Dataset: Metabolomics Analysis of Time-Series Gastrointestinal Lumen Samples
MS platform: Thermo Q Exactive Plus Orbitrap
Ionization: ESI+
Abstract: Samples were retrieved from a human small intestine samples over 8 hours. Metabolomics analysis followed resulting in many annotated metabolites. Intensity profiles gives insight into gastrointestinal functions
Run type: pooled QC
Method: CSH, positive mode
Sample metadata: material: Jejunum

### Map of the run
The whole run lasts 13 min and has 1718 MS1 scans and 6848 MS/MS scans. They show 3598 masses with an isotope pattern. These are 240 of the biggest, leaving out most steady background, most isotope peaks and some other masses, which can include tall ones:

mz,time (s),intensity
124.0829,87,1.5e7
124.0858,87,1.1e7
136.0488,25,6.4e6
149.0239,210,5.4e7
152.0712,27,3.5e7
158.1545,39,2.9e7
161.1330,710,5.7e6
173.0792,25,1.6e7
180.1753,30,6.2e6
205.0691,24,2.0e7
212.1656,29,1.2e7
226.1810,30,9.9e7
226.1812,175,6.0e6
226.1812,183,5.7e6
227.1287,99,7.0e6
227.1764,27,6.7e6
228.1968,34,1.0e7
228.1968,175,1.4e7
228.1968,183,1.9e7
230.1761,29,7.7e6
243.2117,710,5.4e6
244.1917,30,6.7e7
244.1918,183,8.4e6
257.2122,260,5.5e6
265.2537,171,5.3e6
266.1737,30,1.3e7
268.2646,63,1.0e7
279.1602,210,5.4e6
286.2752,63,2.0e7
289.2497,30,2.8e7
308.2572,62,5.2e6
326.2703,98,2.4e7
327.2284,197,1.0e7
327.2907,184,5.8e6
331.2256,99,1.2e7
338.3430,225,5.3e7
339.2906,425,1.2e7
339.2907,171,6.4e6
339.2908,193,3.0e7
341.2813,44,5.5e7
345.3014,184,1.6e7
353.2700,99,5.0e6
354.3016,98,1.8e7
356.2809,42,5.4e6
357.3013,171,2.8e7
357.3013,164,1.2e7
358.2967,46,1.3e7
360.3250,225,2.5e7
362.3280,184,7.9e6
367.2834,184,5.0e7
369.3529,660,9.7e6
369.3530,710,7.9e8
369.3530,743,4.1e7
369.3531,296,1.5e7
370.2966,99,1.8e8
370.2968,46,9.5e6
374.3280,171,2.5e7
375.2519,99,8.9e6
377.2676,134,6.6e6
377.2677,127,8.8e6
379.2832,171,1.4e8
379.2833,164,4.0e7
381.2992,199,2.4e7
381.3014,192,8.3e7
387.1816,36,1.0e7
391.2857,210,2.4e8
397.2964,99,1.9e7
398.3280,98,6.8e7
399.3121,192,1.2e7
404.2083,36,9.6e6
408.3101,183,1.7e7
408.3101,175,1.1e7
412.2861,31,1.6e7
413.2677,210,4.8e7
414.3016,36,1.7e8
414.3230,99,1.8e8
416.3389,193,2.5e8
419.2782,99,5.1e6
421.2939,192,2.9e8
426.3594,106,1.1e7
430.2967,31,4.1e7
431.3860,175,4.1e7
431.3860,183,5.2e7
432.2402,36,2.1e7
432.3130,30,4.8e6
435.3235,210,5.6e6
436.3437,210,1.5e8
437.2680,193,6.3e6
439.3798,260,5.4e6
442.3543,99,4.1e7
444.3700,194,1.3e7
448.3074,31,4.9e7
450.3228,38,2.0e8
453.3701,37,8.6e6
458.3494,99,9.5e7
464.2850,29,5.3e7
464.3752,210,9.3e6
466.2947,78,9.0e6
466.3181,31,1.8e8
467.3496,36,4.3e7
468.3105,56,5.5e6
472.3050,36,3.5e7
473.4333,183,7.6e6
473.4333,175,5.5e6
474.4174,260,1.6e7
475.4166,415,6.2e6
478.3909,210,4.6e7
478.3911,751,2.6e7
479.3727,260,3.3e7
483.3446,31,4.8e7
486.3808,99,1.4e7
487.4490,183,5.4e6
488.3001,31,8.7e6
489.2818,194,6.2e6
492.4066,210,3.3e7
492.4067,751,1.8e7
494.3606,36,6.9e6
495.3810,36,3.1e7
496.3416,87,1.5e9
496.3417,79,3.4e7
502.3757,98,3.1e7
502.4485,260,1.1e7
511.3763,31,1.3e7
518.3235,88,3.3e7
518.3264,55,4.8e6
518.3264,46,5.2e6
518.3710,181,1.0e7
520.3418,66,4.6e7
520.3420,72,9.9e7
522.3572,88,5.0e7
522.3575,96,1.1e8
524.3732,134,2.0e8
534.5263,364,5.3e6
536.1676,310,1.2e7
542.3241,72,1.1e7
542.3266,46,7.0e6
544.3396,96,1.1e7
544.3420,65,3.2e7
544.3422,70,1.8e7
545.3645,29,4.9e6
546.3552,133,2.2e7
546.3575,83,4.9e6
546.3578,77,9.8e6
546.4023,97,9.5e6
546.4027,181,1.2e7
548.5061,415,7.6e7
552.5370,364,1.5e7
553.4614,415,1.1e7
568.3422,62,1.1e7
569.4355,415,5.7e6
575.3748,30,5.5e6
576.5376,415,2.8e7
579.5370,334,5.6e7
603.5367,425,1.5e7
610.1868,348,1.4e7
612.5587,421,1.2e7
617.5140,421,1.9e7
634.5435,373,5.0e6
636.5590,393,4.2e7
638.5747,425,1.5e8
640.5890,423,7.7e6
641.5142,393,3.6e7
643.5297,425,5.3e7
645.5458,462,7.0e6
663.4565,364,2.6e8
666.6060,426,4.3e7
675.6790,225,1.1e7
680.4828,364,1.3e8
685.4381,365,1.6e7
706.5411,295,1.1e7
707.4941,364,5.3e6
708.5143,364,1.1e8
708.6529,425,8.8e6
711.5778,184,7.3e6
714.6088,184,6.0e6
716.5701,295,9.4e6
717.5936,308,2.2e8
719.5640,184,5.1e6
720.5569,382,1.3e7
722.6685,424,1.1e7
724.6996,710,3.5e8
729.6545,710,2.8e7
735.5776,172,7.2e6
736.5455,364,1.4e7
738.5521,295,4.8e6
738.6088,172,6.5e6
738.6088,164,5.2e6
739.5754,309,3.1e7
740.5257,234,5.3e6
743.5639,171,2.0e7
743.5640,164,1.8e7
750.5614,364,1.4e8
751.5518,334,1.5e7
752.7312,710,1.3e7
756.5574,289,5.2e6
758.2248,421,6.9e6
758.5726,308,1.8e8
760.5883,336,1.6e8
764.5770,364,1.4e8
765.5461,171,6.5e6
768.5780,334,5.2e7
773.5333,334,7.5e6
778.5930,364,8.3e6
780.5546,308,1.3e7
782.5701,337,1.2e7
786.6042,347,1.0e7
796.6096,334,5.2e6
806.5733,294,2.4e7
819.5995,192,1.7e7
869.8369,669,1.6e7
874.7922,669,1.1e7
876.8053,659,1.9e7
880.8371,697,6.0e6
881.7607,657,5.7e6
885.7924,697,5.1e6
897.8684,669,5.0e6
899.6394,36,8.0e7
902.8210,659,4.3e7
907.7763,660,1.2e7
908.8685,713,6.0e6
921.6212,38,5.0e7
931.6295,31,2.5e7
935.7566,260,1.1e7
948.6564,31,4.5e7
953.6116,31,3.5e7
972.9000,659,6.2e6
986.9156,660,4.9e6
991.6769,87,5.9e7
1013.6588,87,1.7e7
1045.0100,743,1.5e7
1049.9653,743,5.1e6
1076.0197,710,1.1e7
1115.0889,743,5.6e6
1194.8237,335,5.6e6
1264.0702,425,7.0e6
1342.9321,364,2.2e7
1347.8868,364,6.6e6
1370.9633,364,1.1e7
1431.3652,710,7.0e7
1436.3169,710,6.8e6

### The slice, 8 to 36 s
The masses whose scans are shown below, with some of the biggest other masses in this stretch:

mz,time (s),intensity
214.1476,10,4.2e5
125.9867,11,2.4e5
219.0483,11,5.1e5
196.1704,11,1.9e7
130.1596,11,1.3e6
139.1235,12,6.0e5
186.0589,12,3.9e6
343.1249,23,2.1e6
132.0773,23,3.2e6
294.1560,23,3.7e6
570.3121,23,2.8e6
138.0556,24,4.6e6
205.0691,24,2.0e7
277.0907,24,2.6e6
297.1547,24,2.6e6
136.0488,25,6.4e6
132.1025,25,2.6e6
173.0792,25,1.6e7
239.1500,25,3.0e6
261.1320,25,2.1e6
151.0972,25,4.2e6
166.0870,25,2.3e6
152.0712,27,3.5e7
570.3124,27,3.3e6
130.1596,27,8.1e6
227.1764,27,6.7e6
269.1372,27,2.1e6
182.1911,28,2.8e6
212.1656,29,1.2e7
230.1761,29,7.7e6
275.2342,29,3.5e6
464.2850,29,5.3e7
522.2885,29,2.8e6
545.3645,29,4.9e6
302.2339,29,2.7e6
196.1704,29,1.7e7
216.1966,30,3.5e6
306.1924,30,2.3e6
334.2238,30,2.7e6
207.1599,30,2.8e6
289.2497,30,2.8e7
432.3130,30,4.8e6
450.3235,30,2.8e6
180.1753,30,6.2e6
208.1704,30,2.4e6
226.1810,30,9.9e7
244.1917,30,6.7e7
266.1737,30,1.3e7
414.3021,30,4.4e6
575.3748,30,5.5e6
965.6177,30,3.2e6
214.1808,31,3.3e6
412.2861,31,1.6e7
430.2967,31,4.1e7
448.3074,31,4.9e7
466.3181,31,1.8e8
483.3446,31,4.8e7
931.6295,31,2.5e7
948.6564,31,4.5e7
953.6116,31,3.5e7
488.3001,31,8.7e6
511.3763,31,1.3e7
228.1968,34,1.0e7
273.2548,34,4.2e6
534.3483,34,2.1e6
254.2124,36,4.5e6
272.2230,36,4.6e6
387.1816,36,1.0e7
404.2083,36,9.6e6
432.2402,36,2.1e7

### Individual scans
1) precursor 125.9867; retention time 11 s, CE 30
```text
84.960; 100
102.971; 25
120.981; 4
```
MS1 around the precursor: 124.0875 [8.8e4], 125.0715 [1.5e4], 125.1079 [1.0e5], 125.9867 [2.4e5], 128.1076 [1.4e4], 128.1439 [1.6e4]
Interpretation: Probably not a sample metabolite as such: calcium adduct ion, CaC3H4NO2+. (p = 0.65)

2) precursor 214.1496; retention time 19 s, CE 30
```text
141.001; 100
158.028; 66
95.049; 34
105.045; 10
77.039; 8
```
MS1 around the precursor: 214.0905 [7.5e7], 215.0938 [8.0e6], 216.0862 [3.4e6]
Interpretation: Not annotated. The spectrum may be mixed.

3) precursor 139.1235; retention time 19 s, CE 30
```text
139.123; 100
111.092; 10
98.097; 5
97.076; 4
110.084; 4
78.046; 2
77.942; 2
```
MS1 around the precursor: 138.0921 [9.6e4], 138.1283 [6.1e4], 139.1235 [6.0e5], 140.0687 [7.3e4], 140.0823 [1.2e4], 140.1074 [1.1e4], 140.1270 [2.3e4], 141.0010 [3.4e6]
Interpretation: The ion is C8H15N2+. (p = 1.00).
Fragment ions:
- m/z 78.046 C6H6+•
- m/z 97.076 C5H9N2+ loss of C3H6
- m/z 98.097 C6H12N+ loss of C2H3N
- m/z 111.092 C6H11N2+ loss of C2H4
- m/z 139.123 C8H15N2+ precursor

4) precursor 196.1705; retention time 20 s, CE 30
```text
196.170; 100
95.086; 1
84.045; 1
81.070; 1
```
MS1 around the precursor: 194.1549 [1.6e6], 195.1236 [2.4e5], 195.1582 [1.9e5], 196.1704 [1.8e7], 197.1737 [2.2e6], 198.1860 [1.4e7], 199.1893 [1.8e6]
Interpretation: The ion is C12H22NO+. (p = 1.00).
Fragment ions:
- m/z 81.070 C6H9+ loss of C6H13NO
- m/z 84.045 C4H6NO+ loss of C8H16
- m/z 95.086 C7H11+ loss of C5H11NO
- m/z 196.170 C12H22NO+ precursor

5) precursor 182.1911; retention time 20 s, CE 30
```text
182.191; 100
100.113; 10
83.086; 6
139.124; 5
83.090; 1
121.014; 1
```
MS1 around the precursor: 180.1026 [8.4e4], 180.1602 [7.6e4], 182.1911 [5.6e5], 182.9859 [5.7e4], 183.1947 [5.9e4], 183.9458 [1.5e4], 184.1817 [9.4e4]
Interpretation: The ion is C12H24N+. (p = 1.00).
Fragment ions:
- m/z 83.086 C6H11+ loss of C6H13N
- m/z 100.113 C6H14N+ loss of C6H10
- m/z 182.191 C12H24N+ precursor

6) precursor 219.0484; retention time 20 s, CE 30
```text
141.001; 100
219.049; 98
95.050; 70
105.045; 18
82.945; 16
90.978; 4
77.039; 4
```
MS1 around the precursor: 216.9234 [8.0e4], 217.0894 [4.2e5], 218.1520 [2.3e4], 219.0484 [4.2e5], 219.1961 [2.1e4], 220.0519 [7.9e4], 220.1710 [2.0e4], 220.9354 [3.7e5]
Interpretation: The ion is C12H11O2S+. (p = 1.00). Likely class: Benzene and substituted derivatives.
Fragment ions:
- m/z 95.050 C6H7O+ loss of C6H4OS
- m/z 141.001 C6H5O2S+ loss of C6H6
- m/z 219.049 C12H11O2S+ precursor

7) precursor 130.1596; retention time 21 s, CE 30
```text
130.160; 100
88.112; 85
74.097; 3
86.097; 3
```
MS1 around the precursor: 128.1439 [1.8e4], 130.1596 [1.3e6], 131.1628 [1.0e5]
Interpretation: The ion is C8H20N+. (p = 1.00). Likely class: Organonitrogen compounds.
Fragment ions:
- m/z 88.112 C5H14N+ loss of C3H6
- m/z 130.160 C8H20N+ precursor

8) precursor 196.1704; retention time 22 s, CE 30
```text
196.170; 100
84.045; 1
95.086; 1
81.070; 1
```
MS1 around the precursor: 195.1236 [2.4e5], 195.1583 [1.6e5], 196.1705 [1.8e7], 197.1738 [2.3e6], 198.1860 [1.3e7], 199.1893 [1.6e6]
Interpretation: The ion is C12H22NO+. (p = 1.00).
Fragment ions:
- m/z 81.070 C6H9+ loss of C6H13NO
- m/z 84.045 C4H6NO+ loss of C8H16
- m/z 95.086 C7H11+ loss of C5H11NO
- m/z 196.170 C12H22NO+ precursor

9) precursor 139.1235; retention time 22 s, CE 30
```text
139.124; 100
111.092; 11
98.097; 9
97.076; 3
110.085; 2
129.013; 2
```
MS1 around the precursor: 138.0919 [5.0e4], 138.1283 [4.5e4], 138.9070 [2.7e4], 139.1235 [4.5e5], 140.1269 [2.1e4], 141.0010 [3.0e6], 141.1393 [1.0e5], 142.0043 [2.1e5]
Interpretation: The ion is C8H15N2+. (p = 1.00).
Fragment ions:
- m/z 97.076 C5H9N2+ loss of C3H6
- m/z 98.097 C6H12N+ loss of C2H3N
- m/z 111.092 C6H11N2+ loss of C2H4
- m/z 139.124 C8H15N2+ precursor

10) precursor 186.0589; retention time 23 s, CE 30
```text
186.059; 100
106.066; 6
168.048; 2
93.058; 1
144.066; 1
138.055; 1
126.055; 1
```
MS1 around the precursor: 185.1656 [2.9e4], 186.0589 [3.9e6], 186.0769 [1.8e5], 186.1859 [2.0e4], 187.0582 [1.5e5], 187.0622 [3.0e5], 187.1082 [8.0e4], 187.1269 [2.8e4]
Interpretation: Best ion formula, uncertain: C8H12NO2S+. The call may need more than this one scan. (p = 0.81).
Fragment ions:
- m/z 93.058 C6H7N+•
- m/z 106.066 C7H8N+ loss of CH4O2S
- m/z 126.055 C6H8NO2+ loss of C2H4S
- m/z 138.055 C7H8NO2+ loss of CH4S
- m/z 168.048 C8H10NOS+ loss of H2O
- m/z 186.059 C8H12NO2S+ precursor

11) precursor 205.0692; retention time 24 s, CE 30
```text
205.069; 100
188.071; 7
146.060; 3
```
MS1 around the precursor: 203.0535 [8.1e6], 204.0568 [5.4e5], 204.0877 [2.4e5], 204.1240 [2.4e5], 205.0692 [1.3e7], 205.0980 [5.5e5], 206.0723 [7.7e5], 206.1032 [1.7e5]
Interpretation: Best ion formula, uncertain: C6H14NaO6+.

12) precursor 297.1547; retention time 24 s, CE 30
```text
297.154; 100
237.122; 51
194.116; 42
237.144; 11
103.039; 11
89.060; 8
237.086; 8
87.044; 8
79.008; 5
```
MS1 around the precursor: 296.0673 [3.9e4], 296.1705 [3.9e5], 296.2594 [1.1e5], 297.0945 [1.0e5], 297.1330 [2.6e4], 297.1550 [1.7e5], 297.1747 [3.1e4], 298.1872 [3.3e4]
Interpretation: Low-mass fragments fit 103.039 C4H7O3+, 89.060 C4H9O2+, 87.044 C4H7O2+. Often a marker: 89.060 (polyethylene glycol unit); isomers are possible. Ranked ion formulas (unconfirmed): C11H22N4NaO4+, score 0.30.

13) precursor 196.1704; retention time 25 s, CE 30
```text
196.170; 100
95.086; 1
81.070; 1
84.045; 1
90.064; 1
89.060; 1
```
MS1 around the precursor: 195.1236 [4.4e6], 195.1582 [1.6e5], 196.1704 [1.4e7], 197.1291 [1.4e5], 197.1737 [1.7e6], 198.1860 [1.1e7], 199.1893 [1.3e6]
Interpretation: The ion is C12H22NO+. (p = 0.95).
Fragment ions:
- m/z 81.070 C6H9+ loss of C6H13NO
- m/z 84.045 C4H6NO+ loss of C8H16
- m/z 95.086 C7H11+ loss of C5H11NO
- m/z 196.170 C12H22NO+ precursor

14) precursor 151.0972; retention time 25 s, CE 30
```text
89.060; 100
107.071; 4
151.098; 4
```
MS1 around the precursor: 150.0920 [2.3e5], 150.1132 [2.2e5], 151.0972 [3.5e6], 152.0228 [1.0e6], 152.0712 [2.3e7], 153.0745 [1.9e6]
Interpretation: Likely Triethylene glycol, OCCOCCOCCO (C6H14O4, [M+H]+). (p = 0.81). Likely class: Organooxygen compounds.
Candidates for C6H14O4 [M+H]+, with the chance of each:
- Triethylene glycol, OCCOCCOCCO: 0.81
- not listed: 0.19
Fragment ions:
- m/z 89.060 C4H9O2+ loss of C2H6O2
- m/z 151.098 C6H15O4+ precursor

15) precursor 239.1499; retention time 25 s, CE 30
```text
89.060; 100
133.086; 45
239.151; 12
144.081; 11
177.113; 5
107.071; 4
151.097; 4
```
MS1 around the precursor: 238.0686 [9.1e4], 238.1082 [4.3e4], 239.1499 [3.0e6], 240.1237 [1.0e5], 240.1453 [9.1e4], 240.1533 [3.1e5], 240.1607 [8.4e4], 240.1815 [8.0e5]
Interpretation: Likely pentaethylene glycol, OCCOCCOCCOCCOCCO (C10H22O6, [M+H]+). (p = 0.90). Likely class: Organooxygen compounds.
Candidates for C10H22O6 [M+H]+, with the chance of each:
- pentaethylene glycol, OCCOCCOCCOCCOCCO: 0.90
- not listed: 0.10
Fragment ions:
- m/z 89.060 C4H9O2+ loss of C6H14O4
- m/z 107.071 C4H11O3+ loss of C6H12O3
- m/z 133.086 C6H13O3+ loss of C4H10O3
- m/z 177.113 C8H17O4+ loss of C2H6O2
- m/z 239.151 C10H23O6+ precursor

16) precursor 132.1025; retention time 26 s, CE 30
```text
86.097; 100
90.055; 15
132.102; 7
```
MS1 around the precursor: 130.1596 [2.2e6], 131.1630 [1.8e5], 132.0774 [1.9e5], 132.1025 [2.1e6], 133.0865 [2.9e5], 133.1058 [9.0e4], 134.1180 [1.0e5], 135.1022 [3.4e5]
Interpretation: C6H14NO2+; most likely C6H13NO2 as [M+H]+. No structure assigned. (p = 0.80).
Candidates for C6H13NO2 [M+H]+, with the chance of each:
- Isoleucine, CCC(C)C(N)C(=O)O: 0.11
- Leucine, CC(C)CC(N)C(=O)O: 0.04
- not listed: 0.85
Fragment ions:
- m/z 86.097 C5H12N+ loss of CH2O2
- m/z 90.055 C3H8NO2+ loss of C3H6
- m/z 132.102 C6H14NO2+ precursor

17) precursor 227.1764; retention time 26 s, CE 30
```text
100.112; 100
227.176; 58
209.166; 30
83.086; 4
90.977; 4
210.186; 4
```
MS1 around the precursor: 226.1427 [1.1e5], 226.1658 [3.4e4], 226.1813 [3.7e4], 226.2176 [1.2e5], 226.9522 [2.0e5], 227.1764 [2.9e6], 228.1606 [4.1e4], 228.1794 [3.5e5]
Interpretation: Tentatively 1,8-diazacyclotetradecane-2,7-dione, O=C1CCCCC(=O)NCCCCCCN1 (C12H22N2O2, [M+H]+). (p = 0.65).
Candidates for C12H22N2O2 [M+H]+, with the chance of each:
- 1,8-diazacyclotetradecane-2,7-dione, O=C1CCCCC(=O)NCCCCCCN1: 0.65
- not listed: 0.35
Fragment ions:
- m/z 83.086 C6H11+ loss of C6H12N2O2
- m/z 100.112 C6H14N+ loss of C6H9NO2
- m/z 209.166 C12H21N2O+ loss of H2O
- m/z 227.176 C12H23N2O2+ precursor

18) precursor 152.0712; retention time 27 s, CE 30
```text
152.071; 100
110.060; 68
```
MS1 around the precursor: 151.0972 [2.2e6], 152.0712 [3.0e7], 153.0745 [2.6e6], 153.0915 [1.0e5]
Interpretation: C8H10NO2+; most likely C8H9NO2 as [M+H]+. No structure assigned. (p = 0.79).
Candidates for C8H9NO2 [M+H]+, with the chance of each:
- Acetaminophen, CC(=O)Nc1ccc(O)cc1: 0.35
- 3-Acetamidophenol, CC(=O)Nc1cccc(O)c1: 0.06
- N-[(E)-2-(furan-3-yl)ethenyl]acetamide, CC(=O)NC=Cc1ccoc1: 0.03
- not listed: 0.56
Fragment ions:
- m/z 110.060 C6H8NO+ loss of C2H2O
- m/z 152.071 C8H10NO2+ precursor

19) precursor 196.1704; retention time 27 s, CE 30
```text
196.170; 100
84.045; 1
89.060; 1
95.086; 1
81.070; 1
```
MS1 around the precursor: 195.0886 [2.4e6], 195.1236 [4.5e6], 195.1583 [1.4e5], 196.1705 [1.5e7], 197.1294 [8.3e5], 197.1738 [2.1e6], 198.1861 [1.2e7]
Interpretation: The ion is C12H22NO+. (p = 0.97).
Fragment ions:
- m/z 81.070 C6H9+ loss of C6H13NO
- m/z 84.045 C4H6NO+ loss of C8H16
- m/z 95.086 C7H11+ loss of C5H11NO
- m/z 196.170 C12H22NO+ precursor

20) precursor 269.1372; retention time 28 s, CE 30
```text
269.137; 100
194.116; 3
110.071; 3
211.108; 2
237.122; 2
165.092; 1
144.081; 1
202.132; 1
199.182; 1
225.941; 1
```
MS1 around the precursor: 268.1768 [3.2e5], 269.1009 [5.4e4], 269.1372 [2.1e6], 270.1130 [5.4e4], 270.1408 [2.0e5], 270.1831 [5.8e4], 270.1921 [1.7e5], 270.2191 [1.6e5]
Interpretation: Low-mass fragments fit 110.071 C5H8N3+. Often a marker: 110.071 (histidine immonium); isomers are possible.

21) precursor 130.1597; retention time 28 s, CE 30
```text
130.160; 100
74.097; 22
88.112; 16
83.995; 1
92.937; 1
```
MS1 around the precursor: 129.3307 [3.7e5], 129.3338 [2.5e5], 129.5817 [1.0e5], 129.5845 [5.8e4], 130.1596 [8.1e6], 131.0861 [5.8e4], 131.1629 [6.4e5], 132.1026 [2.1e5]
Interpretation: The ion is C8H20N+. (p = 1.00). Likely class: Organonitrogen compounds.
Fragment ions:
- m/z 74.097 C4H12N+ loss of C4H8
- m/z 88.112 C5H14N+ loss of C3H6
- m/z 130.160 C8H20N+ precursor

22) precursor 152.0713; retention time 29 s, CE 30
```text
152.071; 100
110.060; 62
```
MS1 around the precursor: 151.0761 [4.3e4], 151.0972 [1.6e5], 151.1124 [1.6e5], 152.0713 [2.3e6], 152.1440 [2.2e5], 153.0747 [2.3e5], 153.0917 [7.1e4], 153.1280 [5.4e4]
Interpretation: The ion is C8H10NO2+. (p = 1.00).
Fragment ions:
- m/z 110.060 C6H8NO+ loss of C2H2O
- m/z 152.071 C8H10NO2+ precursor

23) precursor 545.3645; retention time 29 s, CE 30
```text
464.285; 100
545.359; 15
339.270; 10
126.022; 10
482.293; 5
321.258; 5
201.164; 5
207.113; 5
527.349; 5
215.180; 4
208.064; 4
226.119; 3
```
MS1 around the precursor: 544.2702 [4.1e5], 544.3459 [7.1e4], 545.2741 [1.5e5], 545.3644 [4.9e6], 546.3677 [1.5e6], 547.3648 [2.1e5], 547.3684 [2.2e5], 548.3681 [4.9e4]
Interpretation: Tentatively CCOC1CCC2(C)C(C1)CC(O)C1C2CCC2(C)C(C(C)CCC(=O)NCCS(=O)(=O)O)CCC12 or a related isomer (C28H49NO6S, [M+NH4]+). (p = 0.51).
Candidates for C28H49NO6S [M+NH4]+, with the chance of each:
- CCOC1CCC2(C)C(C1)CC(O)C1C2CCC2(C)C(C(C)CCC(=O)NCCS(=O)(=O)O)CCC12: 0.38
- CCOC1CC2CC(O)CCC2(C)C2CCC3(C)C(C(C)CCC(=O)NCCS(=O)(=O)O)CCC3C12: 0.25
- COC1CCC2(C)C(C1)CC(OC)C1C2CCC2(C)C(C(C)CCC(=O)NCCS(=O)(=O)O)CCC12: 0.08
- not listed: 0.29
Fragment ions:
- m/z 126.022 C2H8NO3S+
- m/z 201.164 C15H21+
- m/z 207.113 C11H15N2O2+
- m/z 208.064 C7H14NO4S+
- m/z 215.180 C16H23+
- m/z 321.258 C16H37N2O2S+
- m/z 464.285 C26H42NO4S+
- m/z 545.359 C28H53N2O6S+ precursor

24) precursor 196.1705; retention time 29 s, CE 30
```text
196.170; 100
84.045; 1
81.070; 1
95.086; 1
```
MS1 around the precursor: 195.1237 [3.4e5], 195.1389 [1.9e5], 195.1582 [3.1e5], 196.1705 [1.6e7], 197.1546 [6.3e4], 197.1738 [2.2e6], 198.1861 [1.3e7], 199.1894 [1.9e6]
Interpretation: The ion is C12H22NO+. (p = 1.00).
Fragment ions:
- m/z 81.070 C6H9+ loss of C6H13NO
- m/z 84.045 C4H6NO+ loss of C8H16
- m/z 95.086 C7H11+ loss of C5H11NO
- m/z 196.170 C12H22NO+ precursor

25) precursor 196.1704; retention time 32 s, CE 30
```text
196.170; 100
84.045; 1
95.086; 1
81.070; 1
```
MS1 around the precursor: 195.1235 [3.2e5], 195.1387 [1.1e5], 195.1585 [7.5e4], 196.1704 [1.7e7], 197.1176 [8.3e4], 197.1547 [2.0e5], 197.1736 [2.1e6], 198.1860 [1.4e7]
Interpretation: The ion is C12H22NO+. (p = 1.00).
Fragment ions:
- m/z 81.070 C6H9+ loss of C6H13NO
- m/z 84.045 C4H6NO+ loss of C8H16
- m/z 95.086 C7H11+ loss of C5H11NO
- m/z 196.170 C12H22NO+ precursor

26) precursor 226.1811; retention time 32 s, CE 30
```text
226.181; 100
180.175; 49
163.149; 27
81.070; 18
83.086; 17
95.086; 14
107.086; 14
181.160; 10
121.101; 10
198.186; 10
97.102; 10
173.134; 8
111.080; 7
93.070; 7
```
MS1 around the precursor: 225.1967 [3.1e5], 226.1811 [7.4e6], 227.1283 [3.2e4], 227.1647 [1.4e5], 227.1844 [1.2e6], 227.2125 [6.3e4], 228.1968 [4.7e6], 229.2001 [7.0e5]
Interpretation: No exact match. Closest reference: Brassylic acid, O=C(O)CCCCCCCCCCCC(=O)O ([M+H-H2O]+ 227.1642), shifted by -0.9840 (+HN -O). Ion formula C13H24NO2+. The scaffold is a hypothesis.
Fragment ions:
- m/z 81.070 C6H9+ loss of C7H15NO2
- m/z 83.086 C6H11+ loss of C7H13NO2
- m/z 93.070 C7H9+ loss of C6H15NO2
- m/z 95.086 C7H11+ loss of C6H13NO2
- m/z 97.102 C7H13+ loss of C6H11NO2
- m/z 107.086 C8H11+ loss of C5H13NO2
- m/z 111.080 C7H11O+ loss of C6H13NO
- m/z 121.101 C9H13+ loss of C4H11NO2
- m/z 163.149 C12H19+ loss of CH5NO2
- m/z 173.134 C13H17+ loss of 2 H2O + NH3
- m/z 180.175 C12H22N+ loss of CH2O2
- m/z 181.160 C12H21O+ loss of CH3NO
- m/z 226.181 C13H24NO2+ precursor

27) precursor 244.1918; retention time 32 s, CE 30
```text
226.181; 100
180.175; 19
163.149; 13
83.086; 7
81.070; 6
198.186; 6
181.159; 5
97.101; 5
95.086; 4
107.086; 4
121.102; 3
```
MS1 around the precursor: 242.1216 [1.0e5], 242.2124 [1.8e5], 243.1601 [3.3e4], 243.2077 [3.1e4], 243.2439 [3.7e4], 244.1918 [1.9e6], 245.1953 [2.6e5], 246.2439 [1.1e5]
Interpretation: C13H26NO3+; most likely C13H25NO3 as [M+H]+. No structure assigned. (p = 0.98). Likely class: Fatty Acyls.
Candidates for C13H25NO3 [M+H]+, with the chance of each:
- 13-amino-13-oxotridecanoic acid, NC(=O)CCCCCCCCCCCC(=O)O (in silico): 0.21
- not listed: 0.79
Fragment ions:
- m/z 81.070 C6H9+ loss of C7H17NO3
- m/z 83.086 C6H11+ loss of C7H15NO3
- m/z 95.086 C7H11+ loss of C6H15NO3
- m/z 97.101 C7H13+ loss of C6H13NO3
- m/z 163.149 C12H19+
- m/z 180.175 C12H22N+ loss of CH2O2 + H2O
- m/z 181.159 C12H21O+ loss of CH5NO2
- m/z 198.186 C12H24NO+ loss of CH2O2
- m/z 226.181 C13H24NO2+ loss of H2O

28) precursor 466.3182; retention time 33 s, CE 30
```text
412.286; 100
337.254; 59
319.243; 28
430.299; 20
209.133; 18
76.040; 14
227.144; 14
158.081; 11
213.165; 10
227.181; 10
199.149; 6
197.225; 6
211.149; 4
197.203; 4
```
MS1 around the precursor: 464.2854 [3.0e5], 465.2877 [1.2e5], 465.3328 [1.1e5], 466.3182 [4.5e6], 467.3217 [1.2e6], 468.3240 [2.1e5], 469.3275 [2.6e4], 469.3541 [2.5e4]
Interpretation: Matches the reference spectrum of glycocholic acid. Formula C26H43NO6, ion [M+H]+, structure CC(CCC(=O)NCC(=O)O)C1CCC2C3C(O)CC4CC(O)CCC4(C)C3CC(O)C12C.
Fragment ions:
- m/z 76.040 C2H6NO2+
- m/z 158.081 C7H12NO3+
- m/z 199.149 C15H19+
- m/z 209.133 C16H17+
- m/z 213.165 C16H21+
- m/z 227.144 C16H19O+
- m/z 227.181 C17H23+
- m/z 319.243 C24H31+
- m/z 337.254 C24H33O+
- m/z 412.286 C26H38NO3+ loss of 3 H2O

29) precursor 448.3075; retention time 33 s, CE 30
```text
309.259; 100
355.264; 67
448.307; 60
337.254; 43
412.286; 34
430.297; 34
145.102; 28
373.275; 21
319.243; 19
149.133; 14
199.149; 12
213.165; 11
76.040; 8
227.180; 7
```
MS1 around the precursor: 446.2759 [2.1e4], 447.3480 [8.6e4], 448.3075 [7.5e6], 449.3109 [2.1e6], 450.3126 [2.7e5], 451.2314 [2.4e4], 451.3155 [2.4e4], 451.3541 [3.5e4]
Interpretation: Comes out with scan 28, and together they fit one molecule, C26H43NO6, as [M+H]+ there and [M+H-H2O]+ here. That would make the ion C26H42NO5+.
Fragment ions:
- m/z 76.040 C2H6NO2+
- m/z 145.102 C11H13+
- m/z 149.133 C11H17+
- m/z 199.149 C15H19+
- m/z 213.165 C16H21+
- m/z 227.180 C17H23+
- m/z 309.259 C23H33+ loss of C3H9NO5
- m/z 319.243 C24H31+
- m/z 337.254 C24H33O+
- m/z 355.264 C24H35O2+ loss of C2H7NO3
- m/z 373.275 C24H37O3+ loss of C2H5NO2
- m/z 412.286 C26H38NO3+ loss of 2 H2O
- m/z 430.297 C26H40NO4+ loss of H2O
- m/z 448.307 C26H42NO5+ precursor

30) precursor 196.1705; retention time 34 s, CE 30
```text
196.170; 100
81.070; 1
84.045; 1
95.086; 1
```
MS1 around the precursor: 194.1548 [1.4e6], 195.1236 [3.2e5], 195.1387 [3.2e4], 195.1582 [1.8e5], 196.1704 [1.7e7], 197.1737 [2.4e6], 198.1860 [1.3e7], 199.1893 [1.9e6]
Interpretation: The ion is C12H22NO+. (p = 1.00).
Fragment ions:
- m/z 81.070 C6H9+ loss of C6H13NO
- m/z 84.045 C4H6NO+ loss of C8H16
- m/z 95.086 C7H11+ loss of C5H11NO
- m/z 196.170 C12H22NO+ precursor

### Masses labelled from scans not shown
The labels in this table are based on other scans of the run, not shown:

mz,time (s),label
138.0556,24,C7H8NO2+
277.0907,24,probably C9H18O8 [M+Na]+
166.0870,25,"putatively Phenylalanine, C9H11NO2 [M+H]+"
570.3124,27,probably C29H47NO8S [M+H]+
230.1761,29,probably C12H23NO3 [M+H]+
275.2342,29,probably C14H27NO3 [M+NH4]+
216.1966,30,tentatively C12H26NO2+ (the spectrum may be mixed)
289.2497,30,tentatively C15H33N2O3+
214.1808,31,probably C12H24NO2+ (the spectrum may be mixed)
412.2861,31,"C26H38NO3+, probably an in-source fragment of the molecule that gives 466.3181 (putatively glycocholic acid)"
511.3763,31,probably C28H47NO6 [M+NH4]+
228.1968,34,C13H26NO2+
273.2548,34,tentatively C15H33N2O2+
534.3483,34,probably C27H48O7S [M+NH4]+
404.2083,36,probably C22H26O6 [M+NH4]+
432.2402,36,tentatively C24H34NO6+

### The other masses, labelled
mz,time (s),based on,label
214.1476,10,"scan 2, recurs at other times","unlabelled (perhaps background, or a peak's tail)"
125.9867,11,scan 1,probably a calcium adduct ion
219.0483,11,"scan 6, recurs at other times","C12H11O2S+ (perhaps background, or a peak's tail)"
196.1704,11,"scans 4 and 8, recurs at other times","C12H22NO+ (perhaps background, or a peak's tail)"
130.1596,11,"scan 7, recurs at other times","C8H20N+ (perhaps background, or a peak's tail)"
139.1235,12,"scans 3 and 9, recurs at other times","C8H15N2+ (perhaps background, or a peak's tail)"
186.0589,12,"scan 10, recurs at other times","tentatively C8H12NO2S+ (perhaps background, or a peak's tail)"
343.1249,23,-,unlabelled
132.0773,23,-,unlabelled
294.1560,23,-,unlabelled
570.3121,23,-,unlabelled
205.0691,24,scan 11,tentatively C6H14NaO6+
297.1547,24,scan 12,unlabelled
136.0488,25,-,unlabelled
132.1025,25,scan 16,probably C6H13NO2 [M+H]+
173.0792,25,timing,"probably [M+Na]+ of the molecule that gives 151.0972 (likely Triethylene glycol), usually a lab contaminant"
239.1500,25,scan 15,"likely pentaethylene glycol, C10H22O6 [M+H]+, usually a lab contaminant"
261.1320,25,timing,"probably [M+Na]+ of the molecule that gives 239.1500 (likely pentaethylene glycol), usually a lab contaminant"
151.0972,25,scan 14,"likely Triethylene glycol, C6H14O4 [M+H]+, usually a lab contaminant"
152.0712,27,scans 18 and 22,probably C8H9NO2 [M+H]+
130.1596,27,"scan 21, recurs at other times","C8H20N+ (perhaps background, or a peak's tail)"
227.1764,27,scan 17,"tentatively 1,8-diazacyclotetradecane-2,7-dione, C12H22N2O2 [M+H]+, usually a lab contaminant"
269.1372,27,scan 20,unlabelled
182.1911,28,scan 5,C12H24N+
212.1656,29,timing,probably [M+H-H2O]+ of the molecule that gives 230.1761 (C12H23NO3)
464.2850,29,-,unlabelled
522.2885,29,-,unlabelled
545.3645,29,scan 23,"tentatively CCOC1CCC2(C)C(C1)CC(O)C1C2CCC2(C)C(C(C)CCC(=O)NCCS(=O)(=O)O)CCC12 or an isomer, C28H49NO6S [M+NH4]+"
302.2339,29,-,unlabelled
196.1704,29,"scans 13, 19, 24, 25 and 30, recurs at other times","C12H22NO+ (perhaps background, or a peak's tail)"
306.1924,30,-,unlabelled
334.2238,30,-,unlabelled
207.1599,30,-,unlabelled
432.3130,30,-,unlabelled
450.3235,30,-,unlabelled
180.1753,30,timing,probably an in-source fragment of the molecule that gives 244.1917 (C13H25NO3)
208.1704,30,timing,probably [M+H-2H2O]+ of the molecule that gives 244.1917 (C13H25NO3)
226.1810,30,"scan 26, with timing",probably [M+H-H2O]+ of the molecule that gives 244.1917 (C13H25NO3)
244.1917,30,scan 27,probably C13H25NO3 [M+H]+
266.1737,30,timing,probably [M+Na]+ of the molecule that gives 244.1917 (C13H25NO3)
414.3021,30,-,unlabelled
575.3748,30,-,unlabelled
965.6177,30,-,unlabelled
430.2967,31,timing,probably [M+H-2H2O]+ of the molecule that gives 466.3181 (putatively glycocholic acid)
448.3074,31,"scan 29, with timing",probably [M+H-H2O]+ of the molecule that gives 466.3181 (putatively glycocholic acid)
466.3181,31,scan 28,"putatively glycocholic acid, C26H43NO6 [M+H]+"
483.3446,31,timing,probably [M+NH4]+ of the molecule that gives 466.3181 (putatively glycocholic acid)
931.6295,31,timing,probably [2M+H]+ of the molecule that gives 466.3181 (putatively glycocholic acid)
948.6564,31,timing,probably [2M+NH4]+ of the molecule that gives 466.3181 (putatively glycocholic acid)
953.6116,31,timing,probably [2M+Na]+ of the molecule that gives 466.3181 (putatively glycocholic acid)
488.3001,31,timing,probably [M+Na]+ of the molecule that gives 466.3181 (putatively glycocholic acid)
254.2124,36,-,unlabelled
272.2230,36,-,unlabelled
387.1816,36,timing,probably [M+H]+ of the molecule that gives 404.2083 (C22H26O6)

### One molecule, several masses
- At 25 s, 2 masses probably come from one molecule, likely pentaethylene glycol (C10H22O6), usually a lab contaminant: 239.1500 [M+H]+ and 261.1320 [M+Na]+.
- At 25 s, 2 masses probably come from one molecule, likely Triethylene glycol (C6H14O4), usually a lab contaminant: 151.0972 [M+H]+ and 173.0792 [M+Na]+.
- At 29 s, 2 masses probably come from one molecule, C12H23NO3: 230.1761 [M+H]+ and 212.1656 [M+H-H2O]+.
- At 30 s, 5 masses probably come from one molecule, C13H25NO3: 244.1917 [M+H]+, 266.1737 [M+Na]+, 226.1810 [M+H-H2O]+, 208.1704 [M+H-2H2O]+ and 180.1753 fragment.
- At 31 s, 9 masses probably come from one molecule, putatively glycocholic acid (C26H43NO6): 466.3181 [M+H]+, 488.3001 [M+Na]+, 483.3446 [M+NH4]+, 448.3074 [M+H-H2O]+, 430.2967 [M+H-2H2O]+, 931.6295 [2M+H]+, 953.6116 [2M+Na]+, 948.6564 [2M+NH4]+ and 412.2861 fragment.
- At 36 s, 2 masses probably come from one molecule, C22H26O6: 404.2083 [M+NH4]+ and 387.1816 [M+H]+.